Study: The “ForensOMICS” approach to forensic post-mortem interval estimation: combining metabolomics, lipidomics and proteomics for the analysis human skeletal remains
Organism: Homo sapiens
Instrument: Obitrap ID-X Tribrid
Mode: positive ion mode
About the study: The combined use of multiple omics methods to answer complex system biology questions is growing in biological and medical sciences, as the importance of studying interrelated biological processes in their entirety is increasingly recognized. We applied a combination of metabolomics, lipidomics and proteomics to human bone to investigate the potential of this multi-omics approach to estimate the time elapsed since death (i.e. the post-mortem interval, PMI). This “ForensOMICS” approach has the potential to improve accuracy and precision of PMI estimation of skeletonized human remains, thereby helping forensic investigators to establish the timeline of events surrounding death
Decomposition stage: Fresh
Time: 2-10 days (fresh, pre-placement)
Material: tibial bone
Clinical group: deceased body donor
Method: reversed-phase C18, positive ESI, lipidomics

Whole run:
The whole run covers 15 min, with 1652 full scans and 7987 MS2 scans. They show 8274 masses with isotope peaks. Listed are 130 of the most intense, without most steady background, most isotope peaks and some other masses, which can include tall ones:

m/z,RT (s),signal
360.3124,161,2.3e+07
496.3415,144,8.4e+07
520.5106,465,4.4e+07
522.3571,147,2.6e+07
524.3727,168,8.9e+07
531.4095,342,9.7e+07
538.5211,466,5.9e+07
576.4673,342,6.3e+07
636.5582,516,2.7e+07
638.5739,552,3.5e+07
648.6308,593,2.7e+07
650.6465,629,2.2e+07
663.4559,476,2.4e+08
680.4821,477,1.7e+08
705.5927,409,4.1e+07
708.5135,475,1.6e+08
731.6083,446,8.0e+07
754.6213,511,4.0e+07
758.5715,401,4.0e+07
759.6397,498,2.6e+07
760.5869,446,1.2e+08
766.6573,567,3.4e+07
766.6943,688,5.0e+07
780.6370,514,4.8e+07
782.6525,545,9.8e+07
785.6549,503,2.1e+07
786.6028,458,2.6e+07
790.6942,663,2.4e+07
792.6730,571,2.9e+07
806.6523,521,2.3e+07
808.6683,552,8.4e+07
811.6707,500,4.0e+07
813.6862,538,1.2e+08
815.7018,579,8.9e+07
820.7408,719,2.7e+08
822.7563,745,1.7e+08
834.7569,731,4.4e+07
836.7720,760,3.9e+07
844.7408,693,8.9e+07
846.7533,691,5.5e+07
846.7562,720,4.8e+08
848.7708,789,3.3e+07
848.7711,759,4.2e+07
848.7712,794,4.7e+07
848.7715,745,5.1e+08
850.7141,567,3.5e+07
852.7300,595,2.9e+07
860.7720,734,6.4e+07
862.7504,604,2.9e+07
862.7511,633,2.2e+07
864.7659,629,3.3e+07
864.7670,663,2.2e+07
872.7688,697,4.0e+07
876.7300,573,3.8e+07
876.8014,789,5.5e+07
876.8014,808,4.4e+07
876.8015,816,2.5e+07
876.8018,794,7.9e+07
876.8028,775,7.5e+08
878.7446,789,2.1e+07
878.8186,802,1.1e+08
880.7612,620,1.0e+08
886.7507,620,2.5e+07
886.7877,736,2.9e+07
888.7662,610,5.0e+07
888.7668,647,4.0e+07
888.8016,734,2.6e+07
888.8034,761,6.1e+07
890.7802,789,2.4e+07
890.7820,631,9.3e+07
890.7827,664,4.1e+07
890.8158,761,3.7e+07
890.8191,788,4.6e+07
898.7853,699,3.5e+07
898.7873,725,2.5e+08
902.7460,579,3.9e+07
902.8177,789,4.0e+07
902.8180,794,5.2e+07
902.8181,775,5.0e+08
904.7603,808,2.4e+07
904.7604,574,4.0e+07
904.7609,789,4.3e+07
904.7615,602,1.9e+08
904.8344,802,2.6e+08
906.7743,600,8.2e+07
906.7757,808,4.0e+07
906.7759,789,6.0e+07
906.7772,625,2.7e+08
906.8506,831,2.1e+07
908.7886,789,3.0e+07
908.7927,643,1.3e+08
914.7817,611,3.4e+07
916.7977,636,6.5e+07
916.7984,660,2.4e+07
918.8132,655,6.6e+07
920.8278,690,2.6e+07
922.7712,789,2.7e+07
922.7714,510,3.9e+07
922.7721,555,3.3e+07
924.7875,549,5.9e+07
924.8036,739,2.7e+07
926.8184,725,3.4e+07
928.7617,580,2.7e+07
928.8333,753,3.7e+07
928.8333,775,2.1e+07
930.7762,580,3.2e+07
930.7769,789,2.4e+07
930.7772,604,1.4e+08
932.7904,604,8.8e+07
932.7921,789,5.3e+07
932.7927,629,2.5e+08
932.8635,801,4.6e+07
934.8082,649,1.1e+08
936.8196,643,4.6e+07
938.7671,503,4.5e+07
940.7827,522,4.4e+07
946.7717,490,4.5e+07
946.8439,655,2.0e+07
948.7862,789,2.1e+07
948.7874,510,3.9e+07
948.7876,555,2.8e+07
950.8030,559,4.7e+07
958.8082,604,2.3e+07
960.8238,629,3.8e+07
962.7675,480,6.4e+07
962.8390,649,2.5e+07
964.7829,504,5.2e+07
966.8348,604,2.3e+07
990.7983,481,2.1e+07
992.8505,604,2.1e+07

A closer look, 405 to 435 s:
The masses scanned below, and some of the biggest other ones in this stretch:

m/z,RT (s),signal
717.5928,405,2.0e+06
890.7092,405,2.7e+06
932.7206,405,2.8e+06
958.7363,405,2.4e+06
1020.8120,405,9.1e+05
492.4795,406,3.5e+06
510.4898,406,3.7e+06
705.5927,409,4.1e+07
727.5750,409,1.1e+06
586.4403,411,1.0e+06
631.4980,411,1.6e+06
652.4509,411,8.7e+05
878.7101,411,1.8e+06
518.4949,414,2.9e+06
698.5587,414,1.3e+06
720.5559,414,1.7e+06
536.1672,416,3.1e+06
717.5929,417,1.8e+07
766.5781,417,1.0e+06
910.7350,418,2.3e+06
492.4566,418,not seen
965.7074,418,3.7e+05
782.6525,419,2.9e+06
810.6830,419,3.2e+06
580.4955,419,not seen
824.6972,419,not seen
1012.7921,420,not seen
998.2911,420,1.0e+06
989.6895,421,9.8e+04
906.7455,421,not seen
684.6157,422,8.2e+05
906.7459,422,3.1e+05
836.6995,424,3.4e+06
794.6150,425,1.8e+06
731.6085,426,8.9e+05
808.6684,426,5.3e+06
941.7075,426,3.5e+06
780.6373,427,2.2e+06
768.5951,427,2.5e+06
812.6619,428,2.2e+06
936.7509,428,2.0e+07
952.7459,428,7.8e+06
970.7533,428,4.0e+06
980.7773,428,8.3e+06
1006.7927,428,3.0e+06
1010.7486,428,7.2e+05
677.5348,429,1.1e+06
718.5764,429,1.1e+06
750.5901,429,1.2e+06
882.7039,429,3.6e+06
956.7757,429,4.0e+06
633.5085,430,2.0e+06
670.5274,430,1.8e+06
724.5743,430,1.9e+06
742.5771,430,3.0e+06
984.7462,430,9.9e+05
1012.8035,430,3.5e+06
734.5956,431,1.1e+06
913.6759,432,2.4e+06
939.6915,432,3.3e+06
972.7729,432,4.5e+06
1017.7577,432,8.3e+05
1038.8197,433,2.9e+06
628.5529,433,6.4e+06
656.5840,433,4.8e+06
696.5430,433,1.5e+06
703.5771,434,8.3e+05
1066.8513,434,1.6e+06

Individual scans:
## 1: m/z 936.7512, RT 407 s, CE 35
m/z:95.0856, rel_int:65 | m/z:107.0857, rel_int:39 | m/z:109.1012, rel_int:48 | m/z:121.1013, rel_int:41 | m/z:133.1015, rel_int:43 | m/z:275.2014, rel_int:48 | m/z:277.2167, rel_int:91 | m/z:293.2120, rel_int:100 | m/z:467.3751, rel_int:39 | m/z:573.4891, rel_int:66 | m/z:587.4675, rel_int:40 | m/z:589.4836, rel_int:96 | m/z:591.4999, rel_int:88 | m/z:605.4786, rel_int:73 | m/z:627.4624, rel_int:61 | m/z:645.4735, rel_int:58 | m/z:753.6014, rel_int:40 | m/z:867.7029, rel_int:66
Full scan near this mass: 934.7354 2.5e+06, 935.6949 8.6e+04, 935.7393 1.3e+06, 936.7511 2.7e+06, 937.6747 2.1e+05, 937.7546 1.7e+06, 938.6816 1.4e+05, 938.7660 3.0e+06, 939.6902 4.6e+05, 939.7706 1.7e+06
Ion formula probably C55H102NO10+.
Peaks: 95.0856 C7H11+ | 107.0857 C8H11+ | 109.1012 C8H13+ | 133.1015 C10H13+ | 275.2014 C18H27O2+ | 277.2167 C18H29O2+ | 293.2120 C18H29O3+ | 467.3751 C28H51O5+ | 573.4891 C37H65O4+ | 587.4675 C37H63O5+ | 589.4836 C37H65O5+ | 591.4999 C37H67O5+ | 605.4786 C37H65O6+

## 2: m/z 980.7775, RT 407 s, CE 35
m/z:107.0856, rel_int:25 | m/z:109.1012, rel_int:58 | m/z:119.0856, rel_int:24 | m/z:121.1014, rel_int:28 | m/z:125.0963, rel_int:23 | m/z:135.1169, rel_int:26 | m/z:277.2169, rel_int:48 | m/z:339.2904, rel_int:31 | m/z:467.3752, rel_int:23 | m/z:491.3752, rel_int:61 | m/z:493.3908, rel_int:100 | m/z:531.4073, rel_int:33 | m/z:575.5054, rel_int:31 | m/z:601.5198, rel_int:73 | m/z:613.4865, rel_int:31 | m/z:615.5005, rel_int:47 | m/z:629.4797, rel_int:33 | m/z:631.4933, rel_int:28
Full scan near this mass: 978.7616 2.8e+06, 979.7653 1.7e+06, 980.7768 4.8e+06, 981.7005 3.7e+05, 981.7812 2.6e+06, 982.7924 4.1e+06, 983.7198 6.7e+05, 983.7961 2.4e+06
Fragments with one fitting formula: 125.0963 C8H13O+, 119.0856 C9H11+, 109.1012 C8H13+, 107.0856 C8H11+.

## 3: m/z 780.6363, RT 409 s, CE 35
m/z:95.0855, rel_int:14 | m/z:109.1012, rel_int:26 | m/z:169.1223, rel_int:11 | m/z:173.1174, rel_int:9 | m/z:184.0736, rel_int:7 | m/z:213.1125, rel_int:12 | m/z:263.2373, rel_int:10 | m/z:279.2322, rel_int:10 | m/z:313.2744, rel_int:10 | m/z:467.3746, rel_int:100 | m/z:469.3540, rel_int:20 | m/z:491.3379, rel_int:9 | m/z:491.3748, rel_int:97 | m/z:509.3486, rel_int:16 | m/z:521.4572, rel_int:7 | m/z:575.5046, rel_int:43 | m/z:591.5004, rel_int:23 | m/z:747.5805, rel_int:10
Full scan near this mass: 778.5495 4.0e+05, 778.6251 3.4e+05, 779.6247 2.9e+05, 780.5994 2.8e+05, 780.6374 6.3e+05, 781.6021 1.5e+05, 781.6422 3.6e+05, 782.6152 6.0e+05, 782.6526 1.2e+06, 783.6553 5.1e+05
Ion formula probably C46H86NO8+.
Peaks: 95.0855 C7H11+ | 109.1012 C8H13+ | 169.1223 C10H17O2+ | 173.1174 C9H17O3+ | 213.1125 C11H17O4+ | 263.2373 C18H31O+ | 279.2322 C18H31O2+ | 313.2744 C19H37O3+ | 467.3746 C28H51O5+ | 469.3540 C27H49O6+ | 491.3748 C30H51O5+ | 509.3486 C29H49O7+ | 521.4572 C33H61O4+ | 575.5046 C37H67O4+ | 591.5004 C37H67O5+

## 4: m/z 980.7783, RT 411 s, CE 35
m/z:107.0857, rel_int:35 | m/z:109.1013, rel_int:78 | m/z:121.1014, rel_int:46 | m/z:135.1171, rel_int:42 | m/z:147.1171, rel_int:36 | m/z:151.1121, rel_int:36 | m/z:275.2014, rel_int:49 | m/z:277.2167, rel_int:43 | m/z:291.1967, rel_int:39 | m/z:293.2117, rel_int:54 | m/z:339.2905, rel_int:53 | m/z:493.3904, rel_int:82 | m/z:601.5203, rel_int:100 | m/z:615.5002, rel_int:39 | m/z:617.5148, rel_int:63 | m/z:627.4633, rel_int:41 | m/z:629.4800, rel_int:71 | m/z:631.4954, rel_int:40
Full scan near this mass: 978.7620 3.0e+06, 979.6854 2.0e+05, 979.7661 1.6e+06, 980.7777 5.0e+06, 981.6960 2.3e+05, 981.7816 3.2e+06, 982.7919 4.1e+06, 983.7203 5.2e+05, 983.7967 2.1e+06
Fragments with one fitting formula: 151.1121 C10H15O+, 147.1171 C11H15+, 109.1013 C8H13+, 107.0857 C8H11+.

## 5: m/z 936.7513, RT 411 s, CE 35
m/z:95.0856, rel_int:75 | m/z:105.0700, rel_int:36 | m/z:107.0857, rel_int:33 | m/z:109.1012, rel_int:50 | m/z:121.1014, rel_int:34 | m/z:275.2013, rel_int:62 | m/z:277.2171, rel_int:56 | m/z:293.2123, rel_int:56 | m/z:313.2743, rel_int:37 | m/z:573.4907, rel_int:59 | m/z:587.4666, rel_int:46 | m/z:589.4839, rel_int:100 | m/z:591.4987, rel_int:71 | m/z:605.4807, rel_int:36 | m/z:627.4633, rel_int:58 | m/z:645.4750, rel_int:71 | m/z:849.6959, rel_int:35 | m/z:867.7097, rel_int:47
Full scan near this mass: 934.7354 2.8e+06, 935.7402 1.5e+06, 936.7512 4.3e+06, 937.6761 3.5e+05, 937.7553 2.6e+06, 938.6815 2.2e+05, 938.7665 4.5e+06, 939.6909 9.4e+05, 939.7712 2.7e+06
Fragments with one fitting formula: 109.1012 C8H13+, 107.0857 C8H11+, 105.0700 C8H9+, 95.0856 C7H11+.

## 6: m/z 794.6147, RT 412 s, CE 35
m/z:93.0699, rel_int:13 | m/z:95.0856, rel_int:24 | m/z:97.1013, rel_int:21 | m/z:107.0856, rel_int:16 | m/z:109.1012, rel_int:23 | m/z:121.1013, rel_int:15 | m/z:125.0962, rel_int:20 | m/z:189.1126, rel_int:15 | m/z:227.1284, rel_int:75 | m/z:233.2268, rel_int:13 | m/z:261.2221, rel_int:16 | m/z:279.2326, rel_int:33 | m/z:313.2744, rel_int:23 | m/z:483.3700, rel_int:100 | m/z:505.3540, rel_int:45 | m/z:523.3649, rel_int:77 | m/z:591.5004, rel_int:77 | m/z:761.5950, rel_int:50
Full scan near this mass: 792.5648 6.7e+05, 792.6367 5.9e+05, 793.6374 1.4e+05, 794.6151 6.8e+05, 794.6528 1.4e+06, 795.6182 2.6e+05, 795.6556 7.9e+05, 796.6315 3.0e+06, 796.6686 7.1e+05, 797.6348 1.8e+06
Fragments with one fitting formula: 125.0962 C8H13O+, 109.1012 C8H13+, 107.0856 C8H11+, 97.1013 C7H13+, 95.0856 C7H11+, 93.0699 C7H9+. The spectrum may be mixed.

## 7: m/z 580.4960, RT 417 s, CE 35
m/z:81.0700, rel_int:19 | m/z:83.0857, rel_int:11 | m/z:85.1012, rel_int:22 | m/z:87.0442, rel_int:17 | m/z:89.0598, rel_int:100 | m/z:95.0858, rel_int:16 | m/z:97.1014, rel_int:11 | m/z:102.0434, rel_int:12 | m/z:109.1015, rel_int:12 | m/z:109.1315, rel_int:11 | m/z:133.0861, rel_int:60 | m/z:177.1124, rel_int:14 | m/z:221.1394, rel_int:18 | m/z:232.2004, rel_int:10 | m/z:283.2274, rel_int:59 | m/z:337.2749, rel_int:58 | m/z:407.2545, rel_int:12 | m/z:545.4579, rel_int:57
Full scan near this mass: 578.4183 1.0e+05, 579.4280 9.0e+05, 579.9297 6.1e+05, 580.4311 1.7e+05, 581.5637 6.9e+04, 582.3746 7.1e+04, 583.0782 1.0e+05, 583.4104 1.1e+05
Fragments are those of a diacylglycerol. Mass fits DG 14:1_18:2, C35H62O5, as [M+NH4]+.
Peaks: 81.0700 C6H9+ | 83.0857 C6H11+ | 85.1012 C6H13+ | 87.0442 C4H7O2+ | 95.0858 C7H11+ | 97.1014 C7H13+ | 109.1015 C8H13+ | 283.2274 C17H31O3+ | 337.2749 C21H37O3+ | 545.4579 C35H61O4+

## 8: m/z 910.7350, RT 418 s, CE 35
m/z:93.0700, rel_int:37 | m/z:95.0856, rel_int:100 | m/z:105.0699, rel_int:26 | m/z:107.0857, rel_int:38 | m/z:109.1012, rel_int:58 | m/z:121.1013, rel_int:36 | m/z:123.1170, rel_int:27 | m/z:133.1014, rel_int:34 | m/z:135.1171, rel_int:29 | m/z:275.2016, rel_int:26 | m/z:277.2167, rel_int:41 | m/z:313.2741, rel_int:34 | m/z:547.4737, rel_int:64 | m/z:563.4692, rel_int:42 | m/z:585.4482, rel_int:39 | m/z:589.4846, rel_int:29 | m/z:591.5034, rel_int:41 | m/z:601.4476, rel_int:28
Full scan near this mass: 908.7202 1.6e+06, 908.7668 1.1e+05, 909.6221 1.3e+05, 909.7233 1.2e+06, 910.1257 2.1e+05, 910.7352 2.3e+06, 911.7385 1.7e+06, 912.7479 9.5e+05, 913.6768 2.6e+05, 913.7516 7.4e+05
Fragments with one fitting formula: 133.1014 C10H13+, 123.1170 C9H15+, 109.1012 C8H13+, 107.0857 C8H11+, 105.0699 C8H9+, 95.0856 C7H11+, 93.0700 C7H9+.

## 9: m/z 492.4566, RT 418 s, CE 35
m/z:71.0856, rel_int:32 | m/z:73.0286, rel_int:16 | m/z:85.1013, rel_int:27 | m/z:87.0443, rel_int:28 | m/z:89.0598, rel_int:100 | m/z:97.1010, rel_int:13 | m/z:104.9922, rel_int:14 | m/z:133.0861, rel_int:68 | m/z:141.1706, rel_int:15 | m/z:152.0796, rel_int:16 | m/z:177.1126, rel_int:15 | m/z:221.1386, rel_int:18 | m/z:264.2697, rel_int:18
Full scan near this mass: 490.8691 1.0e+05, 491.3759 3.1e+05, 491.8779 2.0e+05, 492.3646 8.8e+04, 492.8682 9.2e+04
Fragments with one fitting formula: 133.0861 C6H13O3+, 97.1010 C7H13+, 89.0598 C4H9O2+, 87.0443 C4H7O2+, 85.1013 C6H13+, 73.0286 C3H5O2+, 71.0856 C5H11+. Commonly read as 133.0861 (polyethylene glycol unit), 89.0598 (polyethylene glycol unit), though other structures fit.

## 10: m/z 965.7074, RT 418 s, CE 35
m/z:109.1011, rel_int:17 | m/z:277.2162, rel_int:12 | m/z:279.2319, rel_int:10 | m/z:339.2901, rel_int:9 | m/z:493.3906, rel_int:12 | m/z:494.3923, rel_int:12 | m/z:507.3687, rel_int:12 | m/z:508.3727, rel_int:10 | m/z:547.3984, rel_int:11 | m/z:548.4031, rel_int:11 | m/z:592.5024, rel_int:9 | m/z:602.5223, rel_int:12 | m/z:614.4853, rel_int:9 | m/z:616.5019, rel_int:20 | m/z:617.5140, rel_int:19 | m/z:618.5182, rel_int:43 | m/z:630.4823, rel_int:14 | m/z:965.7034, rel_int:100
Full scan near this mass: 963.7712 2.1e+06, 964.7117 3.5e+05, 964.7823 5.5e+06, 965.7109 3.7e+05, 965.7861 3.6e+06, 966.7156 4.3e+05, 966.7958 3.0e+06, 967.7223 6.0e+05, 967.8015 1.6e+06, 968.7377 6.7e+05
Fragments with one fitting formula: 109.1011 C8H13+. The spectrum may be mixed.

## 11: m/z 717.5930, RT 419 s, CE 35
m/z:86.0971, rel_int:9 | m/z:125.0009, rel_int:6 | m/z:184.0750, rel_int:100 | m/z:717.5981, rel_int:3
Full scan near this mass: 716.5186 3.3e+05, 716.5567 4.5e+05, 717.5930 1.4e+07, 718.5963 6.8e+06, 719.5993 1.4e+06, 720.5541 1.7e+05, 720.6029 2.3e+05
A weak lead: SM 35:1;O2, C40H82N2O6P, [M]+.
Peaks: 86.0971 C5H12N+ | 184.0750 C12H10NO+ | 717.5981 C40H82N2O6P+ (precursor)

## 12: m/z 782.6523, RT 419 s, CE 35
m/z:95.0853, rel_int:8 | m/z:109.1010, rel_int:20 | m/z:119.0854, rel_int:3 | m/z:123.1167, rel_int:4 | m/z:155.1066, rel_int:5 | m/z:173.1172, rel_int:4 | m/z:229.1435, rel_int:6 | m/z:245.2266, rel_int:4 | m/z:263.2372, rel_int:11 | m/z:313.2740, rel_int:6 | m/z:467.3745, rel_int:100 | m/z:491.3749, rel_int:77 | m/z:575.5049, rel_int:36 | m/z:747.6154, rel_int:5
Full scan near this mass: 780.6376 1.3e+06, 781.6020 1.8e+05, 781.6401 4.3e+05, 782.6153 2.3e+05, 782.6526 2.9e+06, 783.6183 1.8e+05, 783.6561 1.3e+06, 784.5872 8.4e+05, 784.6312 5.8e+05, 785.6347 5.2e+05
Ion formula probably C46H88NO8+.
Peaks: 95.0853 C7H11+ | 109.1010 C8H13+ | 155.1066 C9H15O2+ | 173.1172 C9H17O3+ | 229.1435 C12H21O4+ | 245.2266 C18H29+ | 263.2372 C18H31O+ | 313.2740 C19H37O3+ | 467.3745 C28H51O5+ | 575.5049 C37H67O4+ | 747.6154 C46H83O7+

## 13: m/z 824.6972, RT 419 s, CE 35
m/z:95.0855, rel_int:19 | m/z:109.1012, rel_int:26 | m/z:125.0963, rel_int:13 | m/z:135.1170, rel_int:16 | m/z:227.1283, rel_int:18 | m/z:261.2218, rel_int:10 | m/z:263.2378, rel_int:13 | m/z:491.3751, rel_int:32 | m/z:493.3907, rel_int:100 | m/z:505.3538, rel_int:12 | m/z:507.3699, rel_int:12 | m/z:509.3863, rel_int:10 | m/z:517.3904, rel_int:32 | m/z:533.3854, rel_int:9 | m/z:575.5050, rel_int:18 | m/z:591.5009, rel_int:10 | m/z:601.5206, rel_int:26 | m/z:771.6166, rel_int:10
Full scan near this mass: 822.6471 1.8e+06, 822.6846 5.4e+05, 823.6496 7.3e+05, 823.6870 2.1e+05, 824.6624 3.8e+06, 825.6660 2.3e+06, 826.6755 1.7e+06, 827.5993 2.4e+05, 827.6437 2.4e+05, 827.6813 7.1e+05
Fragments with one fitting formula: 125.0963 C8H13O+, 109.1012 C8H13+, 95.0855 C7H11+.

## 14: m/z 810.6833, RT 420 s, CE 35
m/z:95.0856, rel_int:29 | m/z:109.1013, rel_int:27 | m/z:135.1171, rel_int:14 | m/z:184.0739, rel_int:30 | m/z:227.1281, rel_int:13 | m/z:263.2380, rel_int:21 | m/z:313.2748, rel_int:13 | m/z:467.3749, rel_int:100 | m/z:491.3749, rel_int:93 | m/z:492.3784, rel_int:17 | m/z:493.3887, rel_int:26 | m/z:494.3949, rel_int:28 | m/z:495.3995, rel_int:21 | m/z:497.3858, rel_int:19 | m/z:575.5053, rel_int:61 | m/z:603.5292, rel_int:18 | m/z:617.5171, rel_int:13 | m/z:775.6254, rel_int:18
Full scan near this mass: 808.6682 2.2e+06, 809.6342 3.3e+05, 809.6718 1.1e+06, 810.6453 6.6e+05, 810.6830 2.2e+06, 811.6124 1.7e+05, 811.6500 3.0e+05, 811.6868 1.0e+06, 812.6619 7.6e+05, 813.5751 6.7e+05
Fragments with one fitting formula: 109.1013 C8H13+, 95.0856 C7H11+.

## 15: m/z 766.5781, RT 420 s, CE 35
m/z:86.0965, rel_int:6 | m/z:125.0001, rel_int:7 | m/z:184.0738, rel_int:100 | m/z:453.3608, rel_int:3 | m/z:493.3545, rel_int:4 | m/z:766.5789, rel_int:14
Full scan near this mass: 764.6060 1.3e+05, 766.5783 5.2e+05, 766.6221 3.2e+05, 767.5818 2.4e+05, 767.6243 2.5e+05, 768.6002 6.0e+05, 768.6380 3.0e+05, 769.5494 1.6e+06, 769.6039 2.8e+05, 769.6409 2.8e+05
Lipid: PC O-36:5 (C44H80NO7P, [M+H]+). Sum composition; the individual chains are not resolved.
Peaks: 86.0965 C5H12N+ | 125.0001 C2H6O4P+ | 184.0738 C5H15NO4P+ | 766.5789 C44H81NO7P+ (precursor)

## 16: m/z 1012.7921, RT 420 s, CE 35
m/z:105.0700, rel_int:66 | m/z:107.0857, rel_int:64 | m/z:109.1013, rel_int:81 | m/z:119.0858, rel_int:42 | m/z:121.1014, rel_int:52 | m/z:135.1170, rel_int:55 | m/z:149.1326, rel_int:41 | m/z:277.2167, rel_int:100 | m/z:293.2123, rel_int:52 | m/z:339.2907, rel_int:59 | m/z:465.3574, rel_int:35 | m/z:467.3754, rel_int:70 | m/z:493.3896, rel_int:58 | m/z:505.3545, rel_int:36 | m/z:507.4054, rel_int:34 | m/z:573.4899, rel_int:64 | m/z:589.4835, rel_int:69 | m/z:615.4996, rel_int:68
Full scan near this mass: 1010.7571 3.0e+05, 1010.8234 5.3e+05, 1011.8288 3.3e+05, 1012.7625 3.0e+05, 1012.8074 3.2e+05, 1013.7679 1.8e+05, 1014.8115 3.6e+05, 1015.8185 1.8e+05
Fragments with one fitting formula: 149.1326 C11H17+, 119.0858 C9H11+, 109.1013 C8H13+, 107.0857 C8H11+, 105.0700 C8H9+.

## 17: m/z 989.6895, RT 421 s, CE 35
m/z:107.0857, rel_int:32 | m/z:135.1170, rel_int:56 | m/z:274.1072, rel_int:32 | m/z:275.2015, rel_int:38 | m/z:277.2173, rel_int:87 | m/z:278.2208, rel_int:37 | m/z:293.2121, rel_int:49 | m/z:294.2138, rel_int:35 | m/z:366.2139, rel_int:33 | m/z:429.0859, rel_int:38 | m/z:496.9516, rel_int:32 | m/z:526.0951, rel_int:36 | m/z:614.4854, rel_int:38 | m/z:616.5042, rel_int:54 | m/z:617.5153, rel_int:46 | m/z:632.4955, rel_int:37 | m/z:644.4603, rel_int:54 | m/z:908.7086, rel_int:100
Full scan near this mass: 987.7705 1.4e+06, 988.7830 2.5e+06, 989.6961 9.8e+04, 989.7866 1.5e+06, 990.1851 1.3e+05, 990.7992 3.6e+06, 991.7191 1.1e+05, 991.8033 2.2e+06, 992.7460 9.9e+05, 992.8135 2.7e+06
Fragments with one fitting formula: 107.0857 C8H11+. The spectrum may be mixed.

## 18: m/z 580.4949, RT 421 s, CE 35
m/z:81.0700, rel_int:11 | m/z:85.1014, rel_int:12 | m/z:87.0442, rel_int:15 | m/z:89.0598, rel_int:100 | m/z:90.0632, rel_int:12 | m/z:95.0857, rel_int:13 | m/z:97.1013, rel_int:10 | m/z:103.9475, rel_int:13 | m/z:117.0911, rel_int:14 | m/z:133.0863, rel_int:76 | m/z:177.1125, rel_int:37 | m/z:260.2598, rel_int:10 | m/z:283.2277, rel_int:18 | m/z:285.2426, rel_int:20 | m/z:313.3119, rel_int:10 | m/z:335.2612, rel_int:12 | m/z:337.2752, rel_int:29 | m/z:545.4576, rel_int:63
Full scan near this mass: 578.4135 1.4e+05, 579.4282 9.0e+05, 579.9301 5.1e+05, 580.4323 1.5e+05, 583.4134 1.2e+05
Lipid: DG 32:3 (C35H62O5, [M+NH4]+). Sum composition; the individual chains are not resolved.
Peaks: 81.0700 C6H9+ | 85.1014 C6H13+ | 87.0442 C4H7O2+ | 95.0857 C7H11+ | 97.1013 C7H13+ | 117.0911 C6H13O2+ | 283.2277 C17H31O3+ | 285.2426 C17H33O3+ | 337.2752 C21H37O3+ | 545.4576 C35H61O4+

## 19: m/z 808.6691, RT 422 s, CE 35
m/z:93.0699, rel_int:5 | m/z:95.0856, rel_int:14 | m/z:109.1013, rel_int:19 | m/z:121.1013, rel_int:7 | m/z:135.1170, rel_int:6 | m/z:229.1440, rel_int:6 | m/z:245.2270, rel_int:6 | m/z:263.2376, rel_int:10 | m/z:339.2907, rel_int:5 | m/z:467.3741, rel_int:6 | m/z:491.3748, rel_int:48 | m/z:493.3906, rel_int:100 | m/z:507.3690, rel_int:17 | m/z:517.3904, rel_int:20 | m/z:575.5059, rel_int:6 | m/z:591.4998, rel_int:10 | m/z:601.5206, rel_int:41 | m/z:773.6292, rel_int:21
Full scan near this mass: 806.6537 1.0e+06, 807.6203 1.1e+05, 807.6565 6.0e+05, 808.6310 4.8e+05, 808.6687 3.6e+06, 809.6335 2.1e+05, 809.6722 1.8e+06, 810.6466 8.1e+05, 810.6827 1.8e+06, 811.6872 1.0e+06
Ion formula probably C48H90NO8+.
Peaks: 93.0699 C7H9+ | 95.0856 C7H11+ | 109.1013 C8H13+ | 229.1440 C12H21O4+ | 245.2270 C18H29+ | 263.2376 C18H31O+ | 339.2907 C21H39O3+ | 467.3741 C28H51O5+ | 491.3748 C30H51O5+ | 493.3906 C30H53O5+ | 507.3690 C30H51O6+ | 575.5059 C37H67O4+ | 591.4998 C37H67O5+ | 601.5206 C39H69O4+ | 773.6292 C48H85O7+

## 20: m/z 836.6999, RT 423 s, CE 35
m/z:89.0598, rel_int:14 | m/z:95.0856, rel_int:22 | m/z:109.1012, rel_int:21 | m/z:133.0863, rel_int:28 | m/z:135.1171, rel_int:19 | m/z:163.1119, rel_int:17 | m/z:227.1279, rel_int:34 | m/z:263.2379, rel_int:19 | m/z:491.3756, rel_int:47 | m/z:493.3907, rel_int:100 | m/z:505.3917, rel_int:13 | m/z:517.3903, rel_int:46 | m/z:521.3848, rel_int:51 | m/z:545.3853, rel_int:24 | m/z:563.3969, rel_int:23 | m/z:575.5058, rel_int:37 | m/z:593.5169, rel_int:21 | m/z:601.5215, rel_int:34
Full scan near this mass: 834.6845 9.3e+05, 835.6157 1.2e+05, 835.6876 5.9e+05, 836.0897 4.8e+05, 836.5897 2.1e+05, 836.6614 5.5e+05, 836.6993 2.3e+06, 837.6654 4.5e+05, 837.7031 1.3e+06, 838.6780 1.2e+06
Ion formula probably C50H94NO8+.
Peaks: 95.0856 C7H11+ | 109.1012 C8H13+ | 163.1119 C11H15O+ | 227.1279 C12H19O4+ | 263.2379 C18H31O+ | 491.3756 C30H51O5+ | 493.3907 C30H53O5+ | 521.3848 C31H53O6+ | 575.5058 C37H67O4+ | 593.5169 C37H69O5+ | 601.5215 C39H69O4+

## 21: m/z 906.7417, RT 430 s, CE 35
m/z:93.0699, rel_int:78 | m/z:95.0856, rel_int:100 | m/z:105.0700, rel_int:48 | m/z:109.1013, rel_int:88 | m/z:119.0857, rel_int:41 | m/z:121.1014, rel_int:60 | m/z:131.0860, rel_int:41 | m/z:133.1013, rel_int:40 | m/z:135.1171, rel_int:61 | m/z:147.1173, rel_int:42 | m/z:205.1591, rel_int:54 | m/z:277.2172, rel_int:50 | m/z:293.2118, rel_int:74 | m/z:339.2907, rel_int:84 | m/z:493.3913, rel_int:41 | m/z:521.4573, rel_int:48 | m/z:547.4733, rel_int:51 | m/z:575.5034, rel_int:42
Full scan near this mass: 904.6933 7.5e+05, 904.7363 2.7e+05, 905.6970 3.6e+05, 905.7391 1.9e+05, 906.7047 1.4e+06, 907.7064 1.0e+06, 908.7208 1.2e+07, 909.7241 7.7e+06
Fragments with one fitting formula: 147.1173 C11H15+, 133.1013 C10H13+, 131.0860 C10H11+, 119.0857 C9H11+, 109.1013 C8H13+, 105.0700 C8H9+, 95.0856 C7H11+, 93.0699 C7H9+.

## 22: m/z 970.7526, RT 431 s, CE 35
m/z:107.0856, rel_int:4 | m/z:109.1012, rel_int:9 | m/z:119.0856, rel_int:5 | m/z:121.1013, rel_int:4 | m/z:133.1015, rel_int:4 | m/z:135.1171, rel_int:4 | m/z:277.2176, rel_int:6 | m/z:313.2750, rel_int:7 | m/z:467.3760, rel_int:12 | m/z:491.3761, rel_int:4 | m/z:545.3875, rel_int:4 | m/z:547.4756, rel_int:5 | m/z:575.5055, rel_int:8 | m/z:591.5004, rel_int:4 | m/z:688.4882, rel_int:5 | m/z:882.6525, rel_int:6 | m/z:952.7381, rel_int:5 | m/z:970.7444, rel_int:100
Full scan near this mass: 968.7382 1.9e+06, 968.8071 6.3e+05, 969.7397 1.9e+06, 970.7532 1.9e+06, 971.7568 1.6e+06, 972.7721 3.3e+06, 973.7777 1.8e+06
Precursor loses H2O to 952.7381. Fragments with one fitting formula: 133.1015 C10H13+, 119.0856 C9H11+, 109.1012 C8H13+, 107.0856 C8H11+.

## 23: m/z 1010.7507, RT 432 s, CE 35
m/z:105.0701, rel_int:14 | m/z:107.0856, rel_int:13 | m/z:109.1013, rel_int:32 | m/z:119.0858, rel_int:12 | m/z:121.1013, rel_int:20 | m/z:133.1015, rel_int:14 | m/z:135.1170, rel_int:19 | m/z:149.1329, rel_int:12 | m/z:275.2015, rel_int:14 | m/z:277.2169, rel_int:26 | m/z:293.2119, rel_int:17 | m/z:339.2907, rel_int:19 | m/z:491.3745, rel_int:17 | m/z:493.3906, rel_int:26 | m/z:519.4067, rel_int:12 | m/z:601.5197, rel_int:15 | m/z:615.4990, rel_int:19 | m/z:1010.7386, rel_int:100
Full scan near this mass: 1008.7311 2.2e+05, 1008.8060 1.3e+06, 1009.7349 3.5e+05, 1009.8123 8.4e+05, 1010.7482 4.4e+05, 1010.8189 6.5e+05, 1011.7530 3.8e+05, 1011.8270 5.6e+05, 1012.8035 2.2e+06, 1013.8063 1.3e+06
Fragments with one fitting formula: 149.1329 C11H17+, 133.1015 C10H13+, 119.0858 C9H11+, 109.1013 C8H13+, 107.0856 C8H11+, 105.0701 C8H9+. The spectrum may be mixed.

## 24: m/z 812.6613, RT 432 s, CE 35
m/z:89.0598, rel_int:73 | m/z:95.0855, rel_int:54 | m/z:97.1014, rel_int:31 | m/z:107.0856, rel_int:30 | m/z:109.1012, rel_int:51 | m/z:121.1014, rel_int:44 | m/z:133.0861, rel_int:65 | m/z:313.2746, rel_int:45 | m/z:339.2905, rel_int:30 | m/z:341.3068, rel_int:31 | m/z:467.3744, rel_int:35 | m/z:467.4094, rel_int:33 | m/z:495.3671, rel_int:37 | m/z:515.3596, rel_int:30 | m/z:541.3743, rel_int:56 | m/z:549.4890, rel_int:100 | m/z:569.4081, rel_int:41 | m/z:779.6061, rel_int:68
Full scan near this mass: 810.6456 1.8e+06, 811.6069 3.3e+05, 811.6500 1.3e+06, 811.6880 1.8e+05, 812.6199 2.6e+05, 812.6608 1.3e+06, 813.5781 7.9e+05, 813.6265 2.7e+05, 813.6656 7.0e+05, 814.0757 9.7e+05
Fragments with one fitting formula: 133.0861 C6H13O3+, 109.1012 C8H13+, 107.0856 C8H11+, 97.1014 C7H13+, 95.0855 C7H11+, 89.0598 C4H9O2+. Commonly read as 133.0861 (polyethylene glycol unit), 89.0598 (polyethylene glycol unit), though other structures fit.

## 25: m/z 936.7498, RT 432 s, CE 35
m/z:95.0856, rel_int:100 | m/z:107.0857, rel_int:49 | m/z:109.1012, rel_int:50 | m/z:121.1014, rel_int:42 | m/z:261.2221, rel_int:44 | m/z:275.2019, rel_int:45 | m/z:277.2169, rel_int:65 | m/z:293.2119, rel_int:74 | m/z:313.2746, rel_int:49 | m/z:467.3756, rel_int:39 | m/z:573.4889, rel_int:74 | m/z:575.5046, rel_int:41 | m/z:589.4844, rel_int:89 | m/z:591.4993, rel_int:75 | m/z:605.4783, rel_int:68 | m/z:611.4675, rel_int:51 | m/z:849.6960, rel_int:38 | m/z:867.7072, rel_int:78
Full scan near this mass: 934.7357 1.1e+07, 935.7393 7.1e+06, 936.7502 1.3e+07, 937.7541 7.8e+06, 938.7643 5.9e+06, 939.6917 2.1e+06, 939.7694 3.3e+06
Ion formula probably C55H102NO10+.
Peaks: 95.0856 C7H11+ | 107.0857 C8H11+ | 109.1012 C8H13+ | 261.2221 C18H29O+ | 275.2019 C18H27O2+ | 277.2169 C18H29O2+ | 293.2119 C18H29O3+ | 313.2746 C19H37O3+ | 573.4889 C37H65O4+ | 575.5046 C37H67O4+ | 589.4844 C37H65O5+ | 591.4993 C37H67O5+ | 605.4783 C37H65O6+

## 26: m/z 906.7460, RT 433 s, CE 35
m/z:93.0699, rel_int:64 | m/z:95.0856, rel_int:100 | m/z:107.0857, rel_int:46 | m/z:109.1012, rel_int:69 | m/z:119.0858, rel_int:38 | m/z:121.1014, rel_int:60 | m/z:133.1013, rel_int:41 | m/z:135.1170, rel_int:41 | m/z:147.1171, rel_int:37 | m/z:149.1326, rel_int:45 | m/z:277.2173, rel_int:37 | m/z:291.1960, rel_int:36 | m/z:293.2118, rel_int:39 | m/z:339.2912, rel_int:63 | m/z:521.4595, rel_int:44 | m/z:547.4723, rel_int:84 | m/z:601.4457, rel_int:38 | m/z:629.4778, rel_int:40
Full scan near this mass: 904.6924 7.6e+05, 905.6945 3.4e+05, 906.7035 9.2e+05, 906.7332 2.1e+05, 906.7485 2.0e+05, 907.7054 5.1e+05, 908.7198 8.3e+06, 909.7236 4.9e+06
Fragments with one fitting formula: 149.1326 C11H17+, 147.1171 C11H15+, 133.1013 C10H13+, 119.0858 C9H11+, 109.1012 C8H13+, 107.0857 C8H11+, 95.0856 C7H11+, 93.0699 C7H9+. The spectrum may be mixed.

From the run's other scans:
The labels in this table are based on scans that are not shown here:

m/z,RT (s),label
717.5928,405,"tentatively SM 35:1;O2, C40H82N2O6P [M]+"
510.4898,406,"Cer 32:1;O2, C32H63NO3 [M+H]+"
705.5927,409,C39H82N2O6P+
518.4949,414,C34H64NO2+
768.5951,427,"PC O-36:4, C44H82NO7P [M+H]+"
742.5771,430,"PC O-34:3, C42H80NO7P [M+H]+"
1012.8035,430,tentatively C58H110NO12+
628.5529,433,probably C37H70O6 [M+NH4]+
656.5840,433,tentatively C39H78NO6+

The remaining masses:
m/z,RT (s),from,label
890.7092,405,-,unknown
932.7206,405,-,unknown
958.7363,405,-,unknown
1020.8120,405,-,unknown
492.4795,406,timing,probably [M+H-H2O]+ of the molecule that gives 510.4898 (Cer 32:1;O2)
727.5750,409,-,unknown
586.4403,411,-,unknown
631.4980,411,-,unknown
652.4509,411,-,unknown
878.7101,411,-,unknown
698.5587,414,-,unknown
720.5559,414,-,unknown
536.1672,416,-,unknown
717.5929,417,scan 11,"tentatively SM 35:1;O2, C40H82N2O6P [M]+"
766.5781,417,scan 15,"PC O-36:5, C44H80NO7P [M+H]+"
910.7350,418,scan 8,unknown
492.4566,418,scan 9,unknown
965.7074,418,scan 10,unknown
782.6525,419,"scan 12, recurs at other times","tentatively C46H88NO8+ (perhaps background, or a peak's tail)"
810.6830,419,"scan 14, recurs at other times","unknown (perhaps background, or a peak's tail)"
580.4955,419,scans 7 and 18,"DG 14:1_18:2, C35H62O5 [M+NH4]+ (not in the survey scan, so doubtful)"
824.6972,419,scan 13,unknown
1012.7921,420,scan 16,unknown
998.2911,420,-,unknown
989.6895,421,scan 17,unknown
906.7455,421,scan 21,unknown
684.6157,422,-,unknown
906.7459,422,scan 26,unknown
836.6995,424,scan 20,tentatively C50H94NO8+
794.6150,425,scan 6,unknown
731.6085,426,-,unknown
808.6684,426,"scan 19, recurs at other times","tentatively C48H90NO8+ (perhaps background, or a peak's tail)"
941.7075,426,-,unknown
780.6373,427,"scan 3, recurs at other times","tentatively C46H86NO8+ (perhaps background, or a peak's tail)"
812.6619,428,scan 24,unknown
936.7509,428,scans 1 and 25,tentatively C55H102NO10+
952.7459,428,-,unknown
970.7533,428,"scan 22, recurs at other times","unknown (perhaps background, or a peak's tail)"
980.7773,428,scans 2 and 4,unknown
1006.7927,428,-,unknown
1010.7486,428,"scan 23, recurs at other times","unknown (perhaps background, or a peak's tail)"
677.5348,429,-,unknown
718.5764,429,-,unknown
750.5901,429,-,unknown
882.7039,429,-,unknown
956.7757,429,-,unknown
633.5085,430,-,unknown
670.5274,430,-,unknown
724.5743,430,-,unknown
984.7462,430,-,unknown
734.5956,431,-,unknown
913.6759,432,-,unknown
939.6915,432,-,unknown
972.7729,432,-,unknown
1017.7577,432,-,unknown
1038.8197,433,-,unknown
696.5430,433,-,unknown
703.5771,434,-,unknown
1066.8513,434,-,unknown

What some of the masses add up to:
- At 406 s, 2 masses probably come from one molecule, Cer 32:1;O2 (C32H63NO3): 510.4898 [M+H]+ and 492.4795 [M+H-H2O]+.